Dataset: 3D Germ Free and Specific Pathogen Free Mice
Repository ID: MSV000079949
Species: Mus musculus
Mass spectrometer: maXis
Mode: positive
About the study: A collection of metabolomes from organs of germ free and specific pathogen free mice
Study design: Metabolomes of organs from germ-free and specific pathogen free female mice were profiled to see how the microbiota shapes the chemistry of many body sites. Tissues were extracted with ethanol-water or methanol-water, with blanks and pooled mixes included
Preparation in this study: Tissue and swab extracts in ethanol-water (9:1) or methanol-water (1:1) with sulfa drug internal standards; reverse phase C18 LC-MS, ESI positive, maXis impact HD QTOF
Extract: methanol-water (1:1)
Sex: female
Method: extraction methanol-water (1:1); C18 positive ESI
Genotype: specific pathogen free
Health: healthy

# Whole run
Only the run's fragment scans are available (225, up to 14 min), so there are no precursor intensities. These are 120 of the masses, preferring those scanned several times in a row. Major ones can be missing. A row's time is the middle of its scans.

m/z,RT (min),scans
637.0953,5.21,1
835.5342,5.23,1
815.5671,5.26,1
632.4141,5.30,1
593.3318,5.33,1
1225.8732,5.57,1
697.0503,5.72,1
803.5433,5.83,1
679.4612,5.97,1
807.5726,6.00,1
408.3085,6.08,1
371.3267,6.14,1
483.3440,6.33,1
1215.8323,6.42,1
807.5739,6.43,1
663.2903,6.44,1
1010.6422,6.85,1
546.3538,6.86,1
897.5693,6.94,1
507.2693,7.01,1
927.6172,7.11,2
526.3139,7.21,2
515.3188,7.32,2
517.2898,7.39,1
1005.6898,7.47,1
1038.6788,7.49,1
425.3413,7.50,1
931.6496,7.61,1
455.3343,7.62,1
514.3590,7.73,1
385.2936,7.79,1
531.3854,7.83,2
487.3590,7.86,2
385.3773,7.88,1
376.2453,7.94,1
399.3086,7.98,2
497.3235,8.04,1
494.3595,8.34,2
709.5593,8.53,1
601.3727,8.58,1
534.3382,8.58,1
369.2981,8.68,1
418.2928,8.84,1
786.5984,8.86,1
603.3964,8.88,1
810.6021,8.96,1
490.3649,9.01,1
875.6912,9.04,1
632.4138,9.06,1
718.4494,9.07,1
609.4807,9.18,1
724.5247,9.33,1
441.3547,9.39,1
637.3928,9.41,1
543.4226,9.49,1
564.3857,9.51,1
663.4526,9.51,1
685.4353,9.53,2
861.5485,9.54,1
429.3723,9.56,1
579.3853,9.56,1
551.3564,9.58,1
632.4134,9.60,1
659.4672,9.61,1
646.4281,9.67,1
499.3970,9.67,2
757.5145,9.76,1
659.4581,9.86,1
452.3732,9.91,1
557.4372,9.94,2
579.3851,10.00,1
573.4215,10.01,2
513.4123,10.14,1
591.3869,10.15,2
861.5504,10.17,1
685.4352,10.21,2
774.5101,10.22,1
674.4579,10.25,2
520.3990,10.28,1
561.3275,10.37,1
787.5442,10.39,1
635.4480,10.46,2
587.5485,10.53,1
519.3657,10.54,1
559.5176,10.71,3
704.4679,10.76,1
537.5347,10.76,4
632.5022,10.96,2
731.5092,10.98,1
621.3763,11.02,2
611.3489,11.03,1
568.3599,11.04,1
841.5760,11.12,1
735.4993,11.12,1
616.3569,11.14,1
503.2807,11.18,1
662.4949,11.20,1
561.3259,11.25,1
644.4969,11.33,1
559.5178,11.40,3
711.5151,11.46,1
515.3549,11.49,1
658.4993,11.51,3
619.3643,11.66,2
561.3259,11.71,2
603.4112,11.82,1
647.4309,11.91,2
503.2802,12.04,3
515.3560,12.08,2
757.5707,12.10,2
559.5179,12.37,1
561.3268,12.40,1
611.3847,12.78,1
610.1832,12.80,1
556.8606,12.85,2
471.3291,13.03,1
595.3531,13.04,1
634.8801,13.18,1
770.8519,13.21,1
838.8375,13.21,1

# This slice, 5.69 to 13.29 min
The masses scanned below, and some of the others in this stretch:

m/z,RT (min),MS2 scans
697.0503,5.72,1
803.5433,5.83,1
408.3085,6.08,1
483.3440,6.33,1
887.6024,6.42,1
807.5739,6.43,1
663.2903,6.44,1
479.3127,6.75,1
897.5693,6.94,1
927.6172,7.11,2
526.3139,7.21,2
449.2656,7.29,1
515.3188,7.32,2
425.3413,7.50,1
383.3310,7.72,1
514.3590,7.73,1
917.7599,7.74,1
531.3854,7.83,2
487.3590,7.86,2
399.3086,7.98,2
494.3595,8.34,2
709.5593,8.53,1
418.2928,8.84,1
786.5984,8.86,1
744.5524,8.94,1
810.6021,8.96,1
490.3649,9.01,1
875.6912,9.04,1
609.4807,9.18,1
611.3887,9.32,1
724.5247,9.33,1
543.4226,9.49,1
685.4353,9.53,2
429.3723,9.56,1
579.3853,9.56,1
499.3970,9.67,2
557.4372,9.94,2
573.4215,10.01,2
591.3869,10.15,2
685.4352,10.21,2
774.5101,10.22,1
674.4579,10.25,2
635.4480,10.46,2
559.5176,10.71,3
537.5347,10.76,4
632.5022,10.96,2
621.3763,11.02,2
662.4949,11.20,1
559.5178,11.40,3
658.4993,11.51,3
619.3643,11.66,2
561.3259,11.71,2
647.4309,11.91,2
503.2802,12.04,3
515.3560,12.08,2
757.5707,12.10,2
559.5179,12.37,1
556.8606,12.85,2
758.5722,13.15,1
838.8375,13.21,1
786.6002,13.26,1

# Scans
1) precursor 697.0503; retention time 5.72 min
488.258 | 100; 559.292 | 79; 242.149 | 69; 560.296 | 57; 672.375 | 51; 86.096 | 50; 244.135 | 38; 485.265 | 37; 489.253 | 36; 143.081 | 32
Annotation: Fragments with one fitting formula: 143.081 C6H11N2O2+, 86.096 C5H12N+. Possible markers: 86.096 (leucine or isoleucine immonium). No confident formula. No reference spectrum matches.

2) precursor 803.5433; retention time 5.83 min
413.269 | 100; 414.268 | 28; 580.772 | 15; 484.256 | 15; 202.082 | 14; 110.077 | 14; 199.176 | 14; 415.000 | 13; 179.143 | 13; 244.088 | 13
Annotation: Best ion formula, uncertain: C48H76NaO8+. Much of the strong signal is not assigned to this ion.

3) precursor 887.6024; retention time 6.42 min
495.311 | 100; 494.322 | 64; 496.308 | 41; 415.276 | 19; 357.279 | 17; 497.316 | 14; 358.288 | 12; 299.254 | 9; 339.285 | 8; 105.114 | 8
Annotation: Fragments with one fitting formula: 105.114 C3H13N4+. No confident formula. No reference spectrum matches.

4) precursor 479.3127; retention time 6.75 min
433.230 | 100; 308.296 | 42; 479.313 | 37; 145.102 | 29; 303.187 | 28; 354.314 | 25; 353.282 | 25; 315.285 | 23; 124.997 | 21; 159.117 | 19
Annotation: Fragments with one fitting formula: 159.117 C12H15+. No confident formula. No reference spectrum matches.

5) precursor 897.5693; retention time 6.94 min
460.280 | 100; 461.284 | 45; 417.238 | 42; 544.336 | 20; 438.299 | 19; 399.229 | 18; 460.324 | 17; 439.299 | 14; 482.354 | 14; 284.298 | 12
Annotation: Best ion formula, uncertain: C42H88N2NaO12P2+. Another ion of the same compound would help confirm this.

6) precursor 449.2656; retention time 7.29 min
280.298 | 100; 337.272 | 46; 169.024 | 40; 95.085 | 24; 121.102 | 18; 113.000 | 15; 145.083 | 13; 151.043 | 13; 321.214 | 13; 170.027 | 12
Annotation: Best ion formula, uncertain: C22H42O7P+. A better scan would help confirm this.

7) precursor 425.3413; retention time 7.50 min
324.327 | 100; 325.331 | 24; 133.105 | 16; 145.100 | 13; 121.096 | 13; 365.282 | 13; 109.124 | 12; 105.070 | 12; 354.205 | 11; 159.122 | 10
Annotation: Best ion formula, uncertain: C29H45O2+. Much of the strong signal is not assigned to this ion.

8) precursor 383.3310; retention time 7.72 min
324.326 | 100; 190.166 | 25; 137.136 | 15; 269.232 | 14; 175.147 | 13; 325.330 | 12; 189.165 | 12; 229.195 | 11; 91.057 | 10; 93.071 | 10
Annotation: Best ion formula, uncertain: C27H43O+. Much of the strong signal is not assigned to this ion.

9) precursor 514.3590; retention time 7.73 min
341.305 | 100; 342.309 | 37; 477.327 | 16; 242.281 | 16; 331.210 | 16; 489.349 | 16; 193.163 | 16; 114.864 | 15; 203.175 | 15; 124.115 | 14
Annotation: No confident formula. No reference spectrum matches.

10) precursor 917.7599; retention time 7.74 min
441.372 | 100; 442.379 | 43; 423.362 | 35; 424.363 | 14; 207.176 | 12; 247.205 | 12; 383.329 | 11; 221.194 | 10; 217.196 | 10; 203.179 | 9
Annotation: Ion formula C60H101O6+; adduct and structure open.
Assigned peaks: 203.179 C15H23+ | 217.196 C16H25+ | 247.205 C17H27O+ | 383.329 C27H43O+ | 423.362 C30H47O+ | 441.372 C30H49O2+ | 442.379 C30H50O2+•

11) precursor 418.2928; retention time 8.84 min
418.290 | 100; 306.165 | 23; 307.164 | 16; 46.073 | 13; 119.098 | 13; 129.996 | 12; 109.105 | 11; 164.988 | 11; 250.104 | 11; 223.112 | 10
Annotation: No confident formula. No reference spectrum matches.

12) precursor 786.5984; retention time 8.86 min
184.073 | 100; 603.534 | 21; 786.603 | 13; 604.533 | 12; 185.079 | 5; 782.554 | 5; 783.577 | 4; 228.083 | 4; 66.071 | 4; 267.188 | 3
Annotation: Ion formula C44H85NO8P+; adduct and structure open. Likely class: Glycerophospholipids.
Assigned peaks: 184.073 C5H15NO4P+ | 603.534 C39H71O4+ loss of C5H14NO4P | 786.603 C44H85NO8P+ precursor

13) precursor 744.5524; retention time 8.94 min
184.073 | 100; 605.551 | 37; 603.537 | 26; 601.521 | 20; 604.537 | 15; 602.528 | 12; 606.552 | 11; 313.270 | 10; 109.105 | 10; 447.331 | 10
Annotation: Ion formula C41H79NO8P+; adduct and structure open. Likely class: Glycerophospholipids.
Assigned peaks: 184.073 C5H15NO4P+ | 601.521 C39H69O4+ | 602.528 C35H73NO4P+ loss of C6H6O4 | 603.537 C39H71O4+ loss of C2H8NO4P | 605.551 C39H73O4+ loss of C2H6NO4P

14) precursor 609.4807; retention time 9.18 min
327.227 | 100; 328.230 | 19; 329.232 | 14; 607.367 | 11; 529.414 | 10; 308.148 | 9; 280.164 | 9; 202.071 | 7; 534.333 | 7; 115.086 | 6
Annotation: Fragments with one fitting formula: 115.086 C5H11N2O+. No confident formula. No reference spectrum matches.

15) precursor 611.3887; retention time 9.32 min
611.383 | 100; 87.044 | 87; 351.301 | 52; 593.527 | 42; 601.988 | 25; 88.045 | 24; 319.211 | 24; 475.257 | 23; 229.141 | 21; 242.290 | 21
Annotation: Fragments with one fitting formula: 87.044 C4H7O2+. No confident formula. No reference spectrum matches.

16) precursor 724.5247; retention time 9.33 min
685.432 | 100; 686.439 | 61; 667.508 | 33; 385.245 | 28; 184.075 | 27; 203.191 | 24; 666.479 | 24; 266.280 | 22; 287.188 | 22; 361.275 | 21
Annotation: Best ion formula, uncertain: C39H76NNaO7P+. Another ion of the same compound would help confirm this.

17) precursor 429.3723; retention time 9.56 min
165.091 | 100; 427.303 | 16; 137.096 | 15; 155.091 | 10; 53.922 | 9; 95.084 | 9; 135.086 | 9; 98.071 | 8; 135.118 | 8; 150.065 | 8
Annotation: Ion formula C29H49O2+; adduct and structure open.
Assigned peaks: 137.096 C9H13O+ | 165.091 C10H13O2+

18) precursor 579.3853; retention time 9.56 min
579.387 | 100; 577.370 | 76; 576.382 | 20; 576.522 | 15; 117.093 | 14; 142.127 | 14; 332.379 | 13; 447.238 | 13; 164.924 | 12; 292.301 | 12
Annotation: No confident formula. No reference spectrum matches.

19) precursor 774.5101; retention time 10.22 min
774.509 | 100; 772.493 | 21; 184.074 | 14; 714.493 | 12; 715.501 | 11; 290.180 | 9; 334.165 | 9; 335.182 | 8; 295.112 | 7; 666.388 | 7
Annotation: PC 36:8, C44H72NO8P, [M+H]+; phosphatidylcholine by its class-specific fragments.
Assigned peaks: 184.074 C5H15NO4P+ | 295.112 C22H15O+ | 334.165 C18H24NO5+ | 774.509 C44H73NO8P+ precursor

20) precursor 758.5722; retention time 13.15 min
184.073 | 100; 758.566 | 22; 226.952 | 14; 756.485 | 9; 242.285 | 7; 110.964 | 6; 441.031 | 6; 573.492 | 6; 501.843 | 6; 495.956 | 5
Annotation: [M+H]+ of PC 34:2, C42H80NO8P (rule-based lipid annotation).
Assigned peaks: 184.073 C5H15NO4P+ | 242.285 C16H36N+ | 758.566 C42H81NO8P+ precursor

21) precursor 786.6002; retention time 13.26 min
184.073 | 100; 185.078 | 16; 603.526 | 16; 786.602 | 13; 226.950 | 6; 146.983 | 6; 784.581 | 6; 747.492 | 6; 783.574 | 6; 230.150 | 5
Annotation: Ion formula C44H85NO8P+; adduct and structure open. Likely class: Glycerophospholipids.
Assigned peaks: 146.983 C4H4O4P+ | 184.073 C5H15NO4P+ | 786.602 C44H85NO8P+ precursor

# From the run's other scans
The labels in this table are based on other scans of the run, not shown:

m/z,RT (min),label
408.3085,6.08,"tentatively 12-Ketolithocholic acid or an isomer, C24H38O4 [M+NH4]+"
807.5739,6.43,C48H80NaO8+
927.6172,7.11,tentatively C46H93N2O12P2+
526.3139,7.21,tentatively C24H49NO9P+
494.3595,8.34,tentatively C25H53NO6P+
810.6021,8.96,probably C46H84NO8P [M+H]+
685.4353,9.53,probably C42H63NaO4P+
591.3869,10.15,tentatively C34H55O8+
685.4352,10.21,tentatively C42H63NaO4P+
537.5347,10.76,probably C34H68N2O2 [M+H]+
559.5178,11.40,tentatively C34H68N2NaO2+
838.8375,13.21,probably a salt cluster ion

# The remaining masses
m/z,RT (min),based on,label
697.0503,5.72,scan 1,unknown
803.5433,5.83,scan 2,tentatively C48H76NaO8+ (the spectrum may be mixed)
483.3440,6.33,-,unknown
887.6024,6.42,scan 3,unknown
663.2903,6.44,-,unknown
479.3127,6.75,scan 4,unknown
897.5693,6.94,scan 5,tentatively C42H88N2NaO12P2+
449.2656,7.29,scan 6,tentatively C22H42O7P+
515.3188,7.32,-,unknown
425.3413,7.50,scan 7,tentatively C29H45O2+ (the spectrum may be mixed)
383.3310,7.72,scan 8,tentatively C27H43O+ (the spectrum may be mixed)
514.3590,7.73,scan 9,unknown
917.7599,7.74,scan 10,C60H101O6+
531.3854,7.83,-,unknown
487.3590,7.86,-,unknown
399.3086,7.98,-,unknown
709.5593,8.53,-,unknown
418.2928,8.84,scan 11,unknown
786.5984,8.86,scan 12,C44H85NO8P+
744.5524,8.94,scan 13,C41H79NO8P+
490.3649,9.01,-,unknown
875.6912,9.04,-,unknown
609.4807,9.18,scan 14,unknown
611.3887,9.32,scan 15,unknown
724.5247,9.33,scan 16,tentatively C39H76NNaO7P+
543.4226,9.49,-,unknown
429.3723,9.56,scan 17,C29H49O2+
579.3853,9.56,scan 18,unknown
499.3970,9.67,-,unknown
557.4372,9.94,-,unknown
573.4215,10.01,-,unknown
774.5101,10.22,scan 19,"PC 36:8, C44H72NO8P [M+H]+"
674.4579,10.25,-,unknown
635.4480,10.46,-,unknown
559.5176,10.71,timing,probably [M+Na]+ of the molecule that gives 537.5347 (C34H68N2O2)
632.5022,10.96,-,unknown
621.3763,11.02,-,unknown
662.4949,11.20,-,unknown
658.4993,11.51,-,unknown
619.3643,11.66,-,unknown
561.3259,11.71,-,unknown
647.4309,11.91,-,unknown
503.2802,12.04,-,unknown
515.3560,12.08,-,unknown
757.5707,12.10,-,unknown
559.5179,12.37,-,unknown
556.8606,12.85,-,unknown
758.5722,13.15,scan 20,"PC 34:2, C42H80NO8P [M+H]+"
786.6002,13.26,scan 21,C44H85NO8P+

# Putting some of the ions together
- At 10.76 min, 2 masses probably come from one molecule, C34H68N2O2: 537.5347 [M+H]+ and 559.5176 [M+Na]+.